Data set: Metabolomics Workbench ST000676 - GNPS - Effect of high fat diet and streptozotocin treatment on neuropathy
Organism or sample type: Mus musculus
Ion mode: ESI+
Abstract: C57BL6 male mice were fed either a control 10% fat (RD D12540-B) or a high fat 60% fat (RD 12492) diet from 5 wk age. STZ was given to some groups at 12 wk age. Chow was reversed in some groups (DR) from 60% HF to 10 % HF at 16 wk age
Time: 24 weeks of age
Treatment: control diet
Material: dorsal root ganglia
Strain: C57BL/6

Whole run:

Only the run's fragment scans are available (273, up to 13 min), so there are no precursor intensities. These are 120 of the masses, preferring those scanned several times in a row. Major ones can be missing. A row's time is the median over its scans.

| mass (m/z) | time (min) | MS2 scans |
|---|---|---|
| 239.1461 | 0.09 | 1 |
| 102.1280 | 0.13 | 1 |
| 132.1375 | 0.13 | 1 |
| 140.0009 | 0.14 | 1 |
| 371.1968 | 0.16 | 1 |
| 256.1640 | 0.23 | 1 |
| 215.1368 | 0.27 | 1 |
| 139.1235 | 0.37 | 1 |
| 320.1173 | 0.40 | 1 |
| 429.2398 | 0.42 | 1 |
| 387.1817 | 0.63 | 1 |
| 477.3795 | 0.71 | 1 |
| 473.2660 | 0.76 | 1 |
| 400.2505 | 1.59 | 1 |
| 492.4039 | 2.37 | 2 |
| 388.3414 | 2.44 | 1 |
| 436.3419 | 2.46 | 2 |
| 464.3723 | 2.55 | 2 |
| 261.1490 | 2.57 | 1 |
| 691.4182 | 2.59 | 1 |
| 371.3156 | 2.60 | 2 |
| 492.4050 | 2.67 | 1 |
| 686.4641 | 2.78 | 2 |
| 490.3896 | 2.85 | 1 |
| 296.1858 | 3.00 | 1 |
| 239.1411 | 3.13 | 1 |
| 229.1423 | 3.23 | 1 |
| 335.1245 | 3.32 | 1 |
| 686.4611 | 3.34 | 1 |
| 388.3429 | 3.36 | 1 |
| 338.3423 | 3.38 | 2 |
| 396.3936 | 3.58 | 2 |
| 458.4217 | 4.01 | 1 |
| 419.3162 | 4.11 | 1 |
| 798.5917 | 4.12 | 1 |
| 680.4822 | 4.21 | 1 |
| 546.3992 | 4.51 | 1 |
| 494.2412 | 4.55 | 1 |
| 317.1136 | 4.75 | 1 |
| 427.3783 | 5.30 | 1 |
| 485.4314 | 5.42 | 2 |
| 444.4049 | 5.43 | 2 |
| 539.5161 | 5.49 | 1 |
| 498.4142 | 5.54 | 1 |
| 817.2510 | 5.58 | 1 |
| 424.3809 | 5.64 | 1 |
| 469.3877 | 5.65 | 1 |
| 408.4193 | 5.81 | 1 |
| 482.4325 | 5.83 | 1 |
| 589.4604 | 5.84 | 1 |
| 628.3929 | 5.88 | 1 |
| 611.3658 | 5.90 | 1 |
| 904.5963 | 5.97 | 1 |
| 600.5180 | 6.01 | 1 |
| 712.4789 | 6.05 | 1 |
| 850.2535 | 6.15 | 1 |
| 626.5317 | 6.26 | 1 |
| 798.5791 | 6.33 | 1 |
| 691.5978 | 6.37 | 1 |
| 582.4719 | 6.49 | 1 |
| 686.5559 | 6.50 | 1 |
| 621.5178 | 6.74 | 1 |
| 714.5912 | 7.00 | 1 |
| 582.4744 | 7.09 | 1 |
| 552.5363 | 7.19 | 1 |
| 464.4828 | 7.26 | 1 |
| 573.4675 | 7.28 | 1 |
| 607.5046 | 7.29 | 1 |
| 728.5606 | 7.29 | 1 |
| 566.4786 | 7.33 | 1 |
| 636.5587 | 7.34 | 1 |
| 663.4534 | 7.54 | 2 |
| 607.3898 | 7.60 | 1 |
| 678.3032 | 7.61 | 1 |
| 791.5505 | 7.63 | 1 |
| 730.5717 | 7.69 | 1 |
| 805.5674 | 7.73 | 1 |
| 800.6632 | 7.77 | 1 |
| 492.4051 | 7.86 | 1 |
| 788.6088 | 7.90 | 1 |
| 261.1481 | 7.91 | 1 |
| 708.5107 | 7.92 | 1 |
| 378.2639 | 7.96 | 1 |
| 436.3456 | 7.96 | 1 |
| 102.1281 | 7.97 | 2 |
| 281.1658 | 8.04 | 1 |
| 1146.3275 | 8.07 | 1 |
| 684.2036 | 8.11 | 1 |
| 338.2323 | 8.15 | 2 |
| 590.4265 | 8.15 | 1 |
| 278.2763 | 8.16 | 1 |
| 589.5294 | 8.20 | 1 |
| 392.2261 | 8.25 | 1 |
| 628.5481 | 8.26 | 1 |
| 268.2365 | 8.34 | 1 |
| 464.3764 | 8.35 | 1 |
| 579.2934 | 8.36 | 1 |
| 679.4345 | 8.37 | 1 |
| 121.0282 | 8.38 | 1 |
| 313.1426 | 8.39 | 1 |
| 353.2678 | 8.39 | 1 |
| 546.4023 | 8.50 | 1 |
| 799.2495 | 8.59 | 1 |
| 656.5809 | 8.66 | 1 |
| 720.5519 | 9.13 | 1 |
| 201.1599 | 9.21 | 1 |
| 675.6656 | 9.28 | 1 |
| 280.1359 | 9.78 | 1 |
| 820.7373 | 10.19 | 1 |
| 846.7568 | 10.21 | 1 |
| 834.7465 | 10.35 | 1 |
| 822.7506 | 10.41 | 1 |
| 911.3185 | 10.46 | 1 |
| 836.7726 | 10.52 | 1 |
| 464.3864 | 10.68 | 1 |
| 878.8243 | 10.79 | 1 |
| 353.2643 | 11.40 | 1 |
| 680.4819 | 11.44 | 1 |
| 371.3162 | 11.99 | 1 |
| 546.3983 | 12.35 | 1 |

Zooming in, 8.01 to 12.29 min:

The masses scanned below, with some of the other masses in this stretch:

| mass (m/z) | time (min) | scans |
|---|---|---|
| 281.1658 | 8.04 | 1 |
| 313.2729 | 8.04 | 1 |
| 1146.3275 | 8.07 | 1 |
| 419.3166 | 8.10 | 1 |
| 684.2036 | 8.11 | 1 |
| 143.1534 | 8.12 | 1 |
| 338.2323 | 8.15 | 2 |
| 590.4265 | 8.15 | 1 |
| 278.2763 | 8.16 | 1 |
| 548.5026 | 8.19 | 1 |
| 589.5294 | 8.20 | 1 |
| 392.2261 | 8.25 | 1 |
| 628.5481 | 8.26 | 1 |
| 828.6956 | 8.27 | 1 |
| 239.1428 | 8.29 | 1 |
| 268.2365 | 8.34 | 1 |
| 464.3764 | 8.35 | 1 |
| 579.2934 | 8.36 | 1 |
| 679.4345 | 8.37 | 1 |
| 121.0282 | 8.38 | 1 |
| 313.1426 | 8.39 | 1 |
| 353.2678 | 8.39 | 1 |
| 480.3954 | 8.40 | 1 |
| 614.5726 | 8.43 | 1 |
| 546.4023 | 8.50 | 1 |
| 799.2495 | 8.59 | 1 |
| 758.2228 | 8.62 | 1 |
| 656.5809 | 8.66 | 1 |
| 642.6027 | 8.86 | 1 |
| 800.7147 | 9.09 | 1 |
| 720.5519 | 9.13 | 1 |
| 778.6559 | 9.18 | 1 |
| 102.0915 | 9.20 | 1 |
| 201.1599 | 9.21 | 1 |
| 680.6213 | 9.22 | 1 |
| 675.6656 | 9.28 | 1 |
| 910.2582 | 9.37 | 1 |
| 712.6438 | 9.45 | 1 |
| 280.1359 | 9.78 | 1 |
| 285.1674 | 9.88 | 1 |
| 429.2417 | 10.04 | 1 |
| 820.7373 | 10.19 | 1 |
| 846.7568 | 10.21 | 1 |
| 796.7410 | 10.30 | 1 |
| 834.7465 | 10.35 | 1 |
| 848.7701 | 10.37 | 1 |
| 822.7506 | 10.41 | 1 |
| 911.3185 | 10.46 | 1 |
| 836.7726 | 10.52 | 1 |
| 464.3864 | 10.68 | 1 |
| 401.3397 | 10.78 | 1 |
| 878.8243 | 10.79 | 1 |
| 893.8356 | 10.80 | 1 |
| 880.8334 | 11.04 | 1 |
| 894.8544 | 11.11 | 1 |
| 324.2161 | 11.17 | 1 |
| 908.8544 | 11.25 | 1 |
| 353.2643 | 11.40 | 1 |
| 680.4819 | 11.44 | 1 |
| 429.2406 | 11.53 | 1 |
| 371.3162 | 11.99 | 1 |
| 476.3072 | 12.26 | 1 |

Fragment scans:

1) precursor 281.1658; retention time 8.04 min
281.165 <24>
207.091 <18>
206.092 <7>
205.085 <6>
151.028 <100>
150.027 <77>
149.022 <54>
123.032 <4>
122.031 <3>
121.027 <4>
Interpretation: Ion formula probably C16H23O4+. What was isolated is the M+2 isotope of that ion.

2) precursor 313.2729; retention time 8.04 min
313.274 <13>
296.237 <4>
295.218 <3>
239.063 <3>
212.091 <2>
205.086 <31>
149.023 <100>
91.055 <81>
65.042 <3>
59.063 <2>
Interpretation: The ion is C19H37O3+. A better scan would help confirm this.

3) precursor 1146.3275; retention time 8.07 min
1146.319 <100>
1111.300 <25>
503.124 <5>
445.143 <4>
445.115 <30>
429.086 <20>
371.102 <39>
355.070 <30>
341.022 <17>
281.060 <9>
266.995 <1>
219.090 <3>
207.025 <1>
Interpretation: Reads as siloxane background ion. A better scan would help confirm this. Estimated probability 0.93.

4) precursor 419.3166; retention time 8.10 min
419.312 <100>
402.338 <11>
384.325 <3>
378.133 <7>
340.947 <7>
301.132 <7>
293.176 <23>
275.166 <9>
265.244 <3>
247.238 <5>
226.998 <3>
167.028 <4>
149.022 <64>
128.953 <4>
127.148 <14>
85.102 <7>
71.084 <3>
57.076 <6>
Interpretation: The ion is C26H43O4+. This ion alone may not settle the call. Estimated probability 0.93.
Annotated peaks: 419.312: C26H43O4+ precursor; 293.176: C17H25O4+; 275.166: C17H23O3+; 149.022: C8H5O3+; 127.148: C9H19+; 85.102: C6H13+; 71.084: C5H11+

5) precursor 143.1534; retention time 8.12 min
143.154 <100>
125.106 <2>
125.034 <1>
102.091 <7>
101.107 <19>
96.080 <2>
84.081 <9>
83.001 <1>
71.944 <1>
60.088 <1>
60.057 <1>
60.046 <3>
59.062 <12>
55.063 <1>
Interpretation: Likely formula C8H18N2 ([M+H]+, ion C8H19N2+). Estimated probability 0.87. Class: Organonitrogen compounds.
Possible structures for C8H18N2 [M+H]+ (probability): 0.06 N,N'-di(propan-2-yl)ethene-1,2-diamine, CC(C)NC=CNC(C)C; 0.06 N,N'-di(propan-2-yl)ethanimidamide, CC(=NC(C)C)NC(C)C; 0.88 not listed
Annotated peaks: 143.154: C8H19N2+ precursor; 101.107: C5H13N2+ (C3H6 lost); 84.081: C5H10N+ (C3H9N lost); 59.062: C2H7N2+ (C6H12 lost)

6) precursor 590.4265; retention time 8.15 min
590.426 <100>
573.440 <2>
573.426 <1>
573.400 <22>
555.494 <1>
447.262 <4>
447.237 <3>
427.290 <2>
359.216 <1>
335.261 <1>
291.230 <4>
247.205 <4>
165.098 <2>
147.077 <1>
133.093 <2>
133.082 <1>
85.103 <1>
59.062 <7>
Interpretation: [M+NH4]+ of C31H56O9; a weak lead is CCCCCCCCCc1ccc(OCCOCCOCCOCCOCCOCCOCCOCCO)cc1 or something close to it. Estimated probability 0.52.
Possible structures for C31H56O9 [M+NH4]+ (probability): 0.43 CCCCCCCCCc1ccc(OCCOCCOCCOCCOCCOCCOCCOCCO)cc1; 0.11 CCCCCCC(C)(C)c1ccc(OCCOCCOCCOCCOCCOCCOCCOCCO)cc1; 0.04 CCCCC(CCCC)c1ccc(OCCOCCOCCOCCOCCOCCOCCOCCO)cc1; 0.04 CCC(C)CCC(CC)c1ccc(OCCOCCOCCOCCOCCOCCOCCOCCO)cc1; 0.38 not listed
Annotated peaks: 590.426: C31H60NO9+ precursor; 573.400: C31H57O9+ (NH3 lost); 447.262: C22H39O9+; 427.290: C20H43O9+; 291.230: C19H31O2+; 247.205: C17H27O+

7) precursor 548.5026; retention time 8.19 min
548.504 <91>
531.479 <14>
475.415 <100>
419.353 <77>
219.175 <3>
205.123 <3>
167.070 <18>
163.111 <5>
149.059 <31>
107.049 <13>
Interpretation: The ion is C35H66NO3+. Estimated probability 1.00. Class: Fatty Acyls.
Annotated peaks: 548.504: C35H66NO3+ precursor; 531.479: C35H63O3+ (NH3 lost); 475.415: C31H55O3+ (C4H11N lost); 419.353: C27H47O3+; 167.070: C9H11O3+; 163.111: C11H15O+; 149.059: C9H9O2+; 107.049: C7H7O+

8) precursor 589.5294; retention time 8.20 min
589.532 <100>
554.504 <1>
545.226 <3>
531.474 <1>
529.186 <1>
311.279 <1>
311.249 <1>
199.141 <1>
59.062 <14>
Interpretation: The ion is C37H69N2O3+. This ion alone may not settle the call.

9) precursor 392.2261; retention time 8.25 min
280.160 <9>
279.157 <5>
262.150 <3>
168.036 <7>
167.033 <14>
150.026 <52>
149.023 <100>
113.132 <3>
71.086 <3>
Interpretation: Ion formula probably C22H34NO3S+. The call may need more than this one scan. Estimated probability 0.53.
Annotated peaks: 149.023: C8H5O3+

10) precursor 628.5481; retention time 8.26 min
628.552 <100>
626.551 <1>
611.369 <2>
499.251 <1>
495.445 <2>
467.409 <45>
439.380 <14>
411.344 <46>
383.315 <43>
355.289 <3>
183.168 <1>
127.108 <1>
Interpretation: triacylglycerol; TG 34:0; C37H70O6; [M+NH4]+.
Annotated peaks: 628.552: C37H74NO6+ precursor; 495.445: C31H59O4+; 467.409: C29H55O4+; 439.380: C27H51O4+; 411.344: C25H47O4+; 383.315: C23H43O4+

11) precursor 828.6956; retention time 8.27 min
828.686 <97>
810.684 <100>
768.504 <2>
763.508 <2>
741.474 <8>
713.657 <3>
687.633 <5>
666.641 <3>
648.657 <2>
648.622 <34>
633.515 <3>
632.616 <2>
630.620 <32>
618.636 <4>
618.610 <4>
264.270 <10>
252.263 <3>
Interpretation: Likely formula C48H93NO9 ([M+H]+, ion C48H94NO9+). Estimated probability 0.98. Class: Sphingolipids.
Annotated peaks: 828.686: C48H94NO9+ precursor; 810.684: C48H92NO8+ (H2O lost); 687.633: C45H83O4+; 630.620: C42H80NO2+; 264.270: C18H34N+

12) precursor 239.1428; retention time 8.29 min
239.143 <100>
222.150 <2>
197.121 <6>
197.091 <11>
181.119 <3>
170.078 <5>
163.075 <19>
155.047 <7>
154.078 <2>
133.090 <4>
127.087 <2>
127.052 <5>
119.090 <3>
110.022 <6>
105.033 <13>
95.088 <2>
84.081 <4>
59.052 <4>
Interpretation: Unassigned.

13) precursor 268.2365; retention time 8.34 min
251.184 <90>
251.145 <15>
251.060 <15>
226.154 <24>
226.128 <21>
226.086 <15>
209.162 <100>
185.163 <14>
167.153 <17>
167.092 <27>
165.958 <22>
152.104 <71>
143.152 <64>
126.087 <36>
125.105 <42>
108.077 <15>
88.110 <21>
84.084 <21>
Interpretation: Mass differences fit C3H9N to 209.162. Fragments with one fitting formula: 88.110 C5H14N+.

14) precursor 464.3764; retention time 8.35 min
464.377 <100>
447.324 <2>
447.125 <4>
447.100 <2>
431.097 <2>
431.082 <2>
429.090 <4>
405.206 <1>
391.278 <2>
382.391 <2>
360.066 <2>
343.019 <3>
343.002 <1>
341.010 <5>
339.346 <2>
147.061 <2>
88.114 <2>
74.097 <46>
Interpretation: Ion formula probably C28H50NO4+. A better scan would help confirm this. Estimated probability 0.72.
Annotated peaks: 464.377: C28H50NO4+ precursor; 74.097: C4H12N+

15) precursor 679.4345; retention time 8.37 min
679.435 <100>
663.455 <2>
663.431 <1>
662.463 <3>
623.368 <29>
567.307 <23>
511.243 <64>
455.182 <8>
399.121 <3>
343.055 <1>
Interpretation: Mass differences fit C4H8 to 623.368. Ranked ion formulas (unconfirmed): C38H64O8P+, score 0.17.

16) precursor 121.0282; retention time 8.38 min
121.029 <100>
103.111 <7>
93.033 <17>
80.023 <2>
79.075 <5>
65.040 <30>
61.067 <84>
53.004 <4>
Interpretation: The ion is C7H5O2+.

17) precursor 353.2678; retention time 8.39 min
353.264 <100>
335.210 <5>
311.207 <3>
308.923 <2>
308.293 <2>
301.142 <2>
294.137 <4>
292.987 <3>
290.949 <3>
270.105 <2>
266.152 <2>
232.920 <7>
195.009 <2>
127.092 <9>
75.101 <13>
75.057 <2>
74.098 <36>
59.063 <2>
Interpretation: Fragments with one fitting formula: 75.057 C2H7N2O+, 74.098 C4H12N+.

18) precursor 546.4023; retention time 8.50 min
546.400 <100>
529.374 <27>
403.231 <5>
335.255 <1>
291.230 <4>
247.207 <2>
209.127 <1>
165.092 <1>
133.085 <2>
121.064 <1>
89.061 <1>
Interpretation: Likely formula C29H52O8 ([M+NH4]+, ion C29H56NO8+). Estimated probability 0.98. Class: Benzene and substituted derivatives.
Possible structures for C29H52O8 [M+NH4]+ (probability): 0.31 CCCCCCC(C)(C)c1ccc(OCCOCCOCCOCCOCCOCCOCCO)cc1; 0.15 CCCCCCCCCc1ccc(OCCOCCOCCOCCOCCOCCOCCO)cc1; 0.05 CCC(C)CCC(CC)c1ccc(OCCOCCOCCOCCOCCOCCOCCO)cc1; 0.04 CC(C)CCCCCCc1ccc(OCCOCCOCCOCCOCCOCCOCCO)cc1; 0.45 not listed
Annotated peaks: 546.400: C29H56NO8+ precursor; 529.374: C29H53O8+ (NH3 lost); 403.231: C20H35O8+; 291.230: C19H31O2+; 247.207: C17H27O+

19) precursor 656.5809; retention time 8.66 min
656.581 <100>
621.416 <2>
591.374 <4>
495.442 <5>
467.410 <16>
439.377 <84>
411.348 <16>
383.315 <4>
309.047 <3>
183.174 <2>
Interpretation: [M+NH4]+ of TG 36:0, C39H74O6 (rule-based lipid annotation).
Annotated peaks: 656.581: C39H78NO6+ precursor; 495.442: C31H59O4+; 467.410: C29H55O4+; 439.377: C27H51O4+; 411.348: C25H47O4+; 383.315: C23H43O4+

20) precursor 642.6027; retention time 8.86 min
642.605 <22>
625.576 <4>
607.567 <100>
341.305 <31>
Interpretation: Ion formula probably C39H80NO5+.
Annotated peaks: 642.605: C39H80NO5+ precursor; 607.567: C39H75O4+ (H2O + NH3 lost); 341.305: C21H41O3+

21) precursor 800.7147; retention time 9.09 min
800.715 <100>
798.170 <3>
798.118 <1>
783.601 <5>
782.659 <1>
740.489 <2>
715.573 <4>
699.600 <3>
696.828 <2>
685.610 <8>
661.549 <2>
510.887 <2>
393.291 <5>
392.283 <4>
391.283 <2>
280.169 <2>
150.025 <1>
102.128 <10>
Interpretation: Fragments with one fitting formula: 102.128 C6H16N+.

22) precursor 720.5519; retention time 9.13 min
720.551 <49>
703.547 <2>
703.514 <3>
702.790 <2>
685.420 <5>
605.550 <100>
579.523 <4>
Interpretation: The ion is C39H79NO8P+. Estimated probability 0.99. Class: Glycerophospholipids.

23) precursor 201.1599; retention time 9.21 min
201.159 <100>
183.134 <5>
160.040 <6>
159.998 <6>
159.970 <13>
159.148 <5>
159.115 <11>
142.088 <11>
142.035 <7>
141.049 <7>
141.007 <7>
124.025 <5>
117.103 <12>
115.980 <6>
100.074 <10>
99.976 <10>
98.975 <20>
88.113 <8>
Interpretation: Mass differences fit C2H2O to 159.148, C3H9N to 142.088. Fragments with one fitting formula: 142.088 C7H12NO2+, 117.103 C5H13N2O+, 88.113 C5H14N+.

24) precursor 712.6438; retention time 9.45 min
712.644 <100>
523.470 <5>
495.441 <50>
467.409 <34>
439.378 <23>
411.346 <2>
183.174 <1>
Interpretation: Lipid: TG 40:0 (C43H82O6, [M+NH4]+).
Annotated peaks: 712.644: C43H86NO6+ precursor; 523.470: C33H63O4+; 495.441: C31H59O4+; 467.409: C29H55O4+; 439.378: C27H51O4+; 411.346: C25H47O4+

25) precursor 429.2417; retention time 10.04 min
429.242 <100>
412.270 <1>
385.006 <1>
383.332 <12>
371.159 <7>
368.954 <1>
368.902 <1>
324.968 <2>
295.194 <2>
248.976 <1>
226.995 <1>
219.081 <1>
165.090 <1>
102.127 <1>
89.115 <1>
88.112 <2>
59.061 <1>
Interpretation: Fragments with one fitting formula: 102.127 C6H16N+, 88.112 C5H14N+, 59.061 C2H7N2+.

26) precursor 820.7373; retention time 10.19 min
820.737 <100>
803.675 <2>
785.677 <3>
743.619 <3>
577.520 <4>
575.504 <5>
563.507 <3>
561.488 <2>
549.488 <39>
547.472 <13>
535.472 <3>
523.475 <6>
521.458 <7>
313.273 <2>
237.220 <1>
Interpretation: Lipid: TG 48:2 (C51H94O6, [M+NH4]+).
Annotated peaks: 820.737: C51H98NO6+ precursor; 577.520: C37H69O4+; 575.504: C37H67O4+; 563.507: C36H67O4+; 549.488: C35H65O4+; 547.472: C35H63O4+; 535.472: C34H63O4+; 523.475: C33H63O4+; 521.458: C33H61O4+; 313.273: C19H37O3+

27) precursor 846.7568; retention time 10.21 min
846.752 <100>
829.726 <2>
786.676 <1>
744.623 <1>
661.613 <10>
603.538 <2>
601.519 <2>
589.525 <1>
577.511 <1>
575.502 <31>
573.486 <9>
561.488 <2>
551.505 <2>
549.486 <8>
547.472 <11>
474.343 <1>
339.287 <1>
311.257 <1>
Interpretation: Level 3: TG 50:3 | C53H96O6 | [M+NH4]+.
Annotated peaks: 846.752: C53H100NO6+ precursor; 829.726: C53H97O6+ (NH3 lost); 661.613: C43H81O4+; 603.538: C39H71O4+; 601.519: C39H69O4+; 575.502: C37H67O4+; 573.486: C37H65O4+; 561.488: C36H65O4+; 551.505: C35H67O4+; 549.486: C35H65O4+; 547.472: C35H63O4+

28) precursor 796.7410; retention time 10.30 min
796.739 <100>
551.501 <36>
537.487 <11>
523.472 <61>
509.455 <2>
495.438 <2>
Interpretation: Level 3: TG 46:0 | C49H94O6 | [M+NH4]+.
Annotated peaks: 796.739: C49H98NO6+ precursor; 551.501: C35H67O4+; 537.487: C34H65O4+; 523.472: C33H63O4+

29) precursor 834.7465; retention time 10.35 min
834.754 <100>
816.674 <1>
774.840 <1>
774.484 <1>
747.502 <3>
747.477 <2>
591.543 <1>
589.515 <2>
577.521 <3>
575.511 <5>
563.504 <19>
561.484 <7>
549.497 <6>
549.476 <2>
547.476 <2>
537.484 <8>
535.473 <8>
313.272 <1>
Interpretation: Ion formula probably C52H100NO6+. Estimated probability 0.84. Class: Glycerolipids.
Annotated peaks: 834.754: C52H100NO6+ precursor; 589.515: C38H69O4+; 577.521: C37H69O4+; 563.504: C36H67O4+; 561.484: C36H65O4+; 547.476: C35H63O4+; 537.484: C34H65O4+; 535.473: C34H63O4+; 313.272: C19H37O3+

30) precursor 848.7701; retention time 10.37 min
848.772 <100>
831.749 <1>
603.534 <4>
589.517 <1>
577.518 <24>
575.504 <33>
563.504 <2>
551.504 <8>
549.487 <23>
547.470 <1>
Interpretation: triacylglycerol; TG 50:2; C53H98O6; [M+NH4]+.
Annotated peaks: 848.772: C53H102NO6+ precursor; 831.749: C53H99O6+ (NH3 lost); 603.534: C39H71O4+; 577.518: C37H69O4+; 575.504: C37H67O4+; 563.504: C36H67O4+; 551.504: C35H67O4+; 549.487: C35H65O4+

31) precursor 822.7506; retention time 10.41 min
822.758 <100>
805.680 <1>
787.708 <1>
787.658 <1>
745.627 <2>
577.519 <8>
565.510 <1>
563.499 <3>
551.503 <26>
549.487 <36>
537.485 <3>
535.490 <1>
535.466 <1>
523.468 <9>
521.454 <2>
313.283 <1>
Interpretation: [M+NH4]+ of TG 48:1, C51H96O6 (rule-based lipid annotation).
Annotated peaks: 822.758: C51H100NO6+ precursor; 577.519: C37H69O4+; 563.499: C36H67O4+; 551.503: C35H67O4+; 549.487: C35H65O4+; 537.485: C34H65O4+; 523.468: C33H63O4+; 521.454: C33H61O4+

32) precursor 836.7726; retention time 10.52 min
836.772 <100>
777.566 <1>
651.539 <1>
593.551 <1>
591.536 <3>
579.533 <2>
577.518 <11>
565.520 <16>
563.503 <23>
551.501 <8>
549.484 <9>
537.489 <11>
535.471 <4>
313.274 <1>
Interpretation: triacylglycerol; TG 49:1; C52H98O6; [M+NH4]+.
Annotated peaks: 836.772: C52H102NO6+ precursor; 591.536: C38H71O4+; 579.533: C37H71O4+; 577.518: C37H69O4+; 565.520: C36H69O4+; 563.503: C36H67O4+; 551.501: C35H67O4+; 549.484: C35H65O4+; 537.489: C34H65O4+; 535.471: C34H63O4+

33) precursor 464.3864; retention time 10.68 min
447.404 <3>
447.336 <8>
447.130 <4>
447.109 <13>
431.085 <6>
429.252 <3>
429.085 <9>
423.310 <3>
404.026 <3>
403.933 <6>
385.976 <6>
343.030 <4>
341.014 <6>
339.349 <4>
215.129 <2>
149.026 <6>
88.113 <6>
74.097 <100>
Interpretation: Fragments with one fitting formula: 88.113 C5H14N+, 74.097 C4H12N+. Ranked ion formulas (unconfirmed): C32H50NO+, score 0.10.

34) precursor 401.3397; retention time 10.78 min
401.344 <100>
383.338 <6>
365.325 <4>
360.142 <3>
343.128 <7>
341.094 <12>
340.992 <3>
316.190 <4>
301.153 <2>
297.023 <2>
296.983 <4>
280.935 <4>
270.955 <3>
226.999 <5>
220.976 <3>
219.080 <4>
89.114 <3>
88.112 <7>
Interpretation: Fragments with one fitting formula: 88.112 C5H14N+.

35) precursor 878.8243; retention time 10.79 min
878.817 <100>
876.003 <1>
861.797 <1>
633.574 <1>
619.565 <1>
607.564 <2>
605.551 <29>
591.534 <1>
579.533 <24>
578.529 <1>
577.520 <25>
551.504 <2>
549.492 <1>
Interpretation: Likely formula C55H104O6 ([M+NH4]+, ion C55H108NO6+). Estimated probability 1.00. Class: Glycerolipids.
Annotated peaks: 878.817: C55H108NO6+ precursor; 607.564: C39H75O4+; 605.551: C39H73O4+; 591.534: C38H71O4+; 579.533: C37H71O4+; 577.520: C37H69O4+; 551.504: C35H67O4+; 549.492: C35H65O4+

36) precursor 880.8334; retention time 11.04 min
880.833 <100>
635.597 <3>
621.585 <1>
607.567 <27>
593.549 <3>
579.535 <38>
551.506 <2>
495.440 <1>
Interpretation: Level 3: TG 52:0 | C55H106O6 | [M+NH4]+.
Annotated peaks: 880.833: C55H110NO6+ precursor; 635.597: C41H79O4+; 607.567: C39H75O4+; 593.549: C38H73O4+; 579.535: C37H71O4+; 551.506: C35H67O4+

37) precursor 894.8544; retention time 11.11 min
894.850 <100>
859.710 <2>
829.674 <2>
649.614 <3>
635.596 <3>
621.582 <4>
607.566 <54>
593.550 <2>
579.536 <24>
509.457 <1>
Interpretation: Likely formula C56H108O6 ([M+NH4]+, ion C56H112NO6+). Estimated probability 1.00. Class: Glycerolipids.
Annotated peaks: 894.850: C56H112NO6+ precursor; 649.614: C42H81O4+; 635.596: C41H79O4+; 621.582: C40H77O4+; 607.566: C39H75O4+; 579.536: C37H71O4+

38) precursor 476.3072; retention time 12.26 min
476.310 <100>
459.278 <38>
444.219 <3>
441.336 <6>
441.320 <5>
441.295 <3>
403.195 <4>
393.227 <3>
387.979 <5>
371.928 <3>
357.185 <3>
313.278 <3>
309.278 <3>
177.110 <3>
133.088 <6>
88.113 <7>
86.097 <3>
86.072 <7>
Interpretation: Mass differences fit NH3 to 459.278. Fragments with one fitting formula: 88.113 C5H14N+, 86.097 C5H12N+. Ranked ion formulas (unconfirmed): C24H43N3NaO5+, score 0.08.

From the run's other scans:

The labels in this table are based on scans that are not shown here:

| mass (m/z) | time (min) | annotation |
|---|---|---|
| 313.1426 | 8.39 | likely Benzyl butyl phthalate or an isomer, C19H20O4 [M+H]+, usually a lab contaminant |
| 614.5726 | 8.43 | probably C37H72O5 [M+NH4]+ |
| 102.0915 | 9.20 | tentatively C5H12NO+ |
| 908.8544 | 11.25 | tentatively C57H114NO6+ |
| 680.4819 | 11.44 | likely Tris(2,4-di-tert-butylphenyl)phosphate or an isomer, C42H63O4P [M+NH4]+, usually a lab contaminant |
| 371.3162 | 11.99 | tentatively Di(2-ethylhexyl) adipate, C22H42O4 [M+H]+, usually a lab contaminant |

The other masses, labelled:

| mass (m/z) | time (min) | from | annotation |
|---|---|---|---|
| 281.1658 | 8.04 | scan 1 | perhaps an isotope peak of C16H23O4+ |
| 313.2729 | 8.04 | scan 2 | probably C19H37O3+ |
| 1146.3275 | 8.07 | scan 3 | probably a siloxane background ion |
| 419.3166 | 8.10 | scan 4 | probably C26H43O4+ |
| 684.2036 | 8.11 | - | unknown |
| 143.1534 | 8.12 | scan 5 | probably C8H18N2 [M+H]+ |
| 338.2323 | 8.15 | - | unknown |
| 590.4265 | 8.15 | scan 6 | tentatively CCCCCCCCCc1ccc(OCCOCCOCCOCCOCCOCCOCCOCCO)cc1 or an isomer, C31H56O9 [M+NH4]+, usually a lab contaminant |
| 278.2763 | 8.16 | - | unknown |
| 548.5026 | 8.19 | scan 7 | C35H66NO3+ |
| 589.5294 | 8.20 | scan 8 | probably C37H69N2O3+ |
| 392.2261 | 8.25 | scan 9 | tentatively C22H34NO3S+ |
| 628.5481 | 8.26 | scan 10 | TG 34:0, C37H70O6 [M+NH4]+ |
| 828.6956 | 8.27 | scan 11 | probably C48H93NO9 [M+H]+ |
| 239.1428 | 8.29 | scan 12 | unknown |
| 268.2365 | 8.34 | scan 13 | unknown |
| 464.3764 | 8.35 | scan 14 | tentatively C28H50NO4+ |
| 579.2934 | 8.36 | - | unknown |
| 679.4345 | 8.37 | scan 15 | unknown |
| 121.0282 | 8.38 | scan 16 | probably C7H5O2+ |
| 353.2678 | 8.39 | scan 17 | unknown |
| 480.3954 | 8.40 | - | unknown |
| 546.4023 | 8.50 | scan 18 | probably C29H52O8 [M+NH4]+ |
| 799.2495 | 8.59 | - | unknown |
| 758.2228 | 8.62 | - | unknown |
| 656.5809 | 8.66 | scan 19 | TG 36:0, C39H74O6 [M+NH4]+ |
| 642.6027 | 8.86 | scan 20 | tentatively C39H80NO5+ |
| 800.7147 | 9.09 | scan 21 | unknown |
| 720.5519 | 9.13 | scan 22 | C39H79NO8P+ |
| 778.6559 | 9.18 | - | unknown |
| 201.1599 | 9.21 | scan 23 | unknown |
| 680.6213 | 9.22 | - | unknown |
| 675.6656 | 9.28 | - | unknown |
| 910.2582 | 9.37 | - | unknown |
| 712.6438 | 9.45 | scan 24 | TG 40:0, C43H82O6 [M+NH4]+ |
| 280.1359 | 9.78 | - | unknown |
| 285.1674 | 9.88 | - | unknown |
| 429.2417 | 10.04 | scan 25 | unknown |
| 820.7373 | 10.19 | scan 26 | TG 48:2, C51H94O6 [M+NH4]+ |
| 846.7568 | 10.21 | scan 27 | TG 50:3, C53H96O6 [M+NH4]+ |
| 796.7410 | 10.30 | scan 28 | TG 46:0, C49H94O6 [M+NH4]+ |
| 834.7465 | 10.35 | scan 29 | tentatively C52H100NO6+ |
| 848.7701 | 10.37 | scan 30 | TG 50:2, C53H98O6 [M+NH4]+ |
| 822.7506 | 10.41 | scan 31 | TG 48:1, C51H96O6 [M+NH4]+ |
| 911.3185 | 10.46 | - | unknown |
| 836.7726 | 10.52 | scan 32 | TG 49:1, C52H98O6 [M+NH4]+ |
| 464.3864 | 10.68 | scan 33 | unknown |
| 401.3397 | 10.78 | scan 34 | unknown |
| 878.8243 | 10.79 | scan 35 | probably C55H104O6 [M+NH4]+ |
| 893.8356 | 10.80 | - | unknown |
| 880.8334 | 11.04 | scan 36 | TG 52:0, C55H106O6 [M+NH4]+ |
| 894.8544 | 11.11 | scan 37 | probably C56H108O6 [M+NH4]+ |
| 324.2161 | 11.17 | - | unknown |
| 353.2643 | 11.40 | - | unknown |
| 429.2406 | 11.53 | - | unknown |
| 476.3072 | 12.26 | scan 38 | unknown |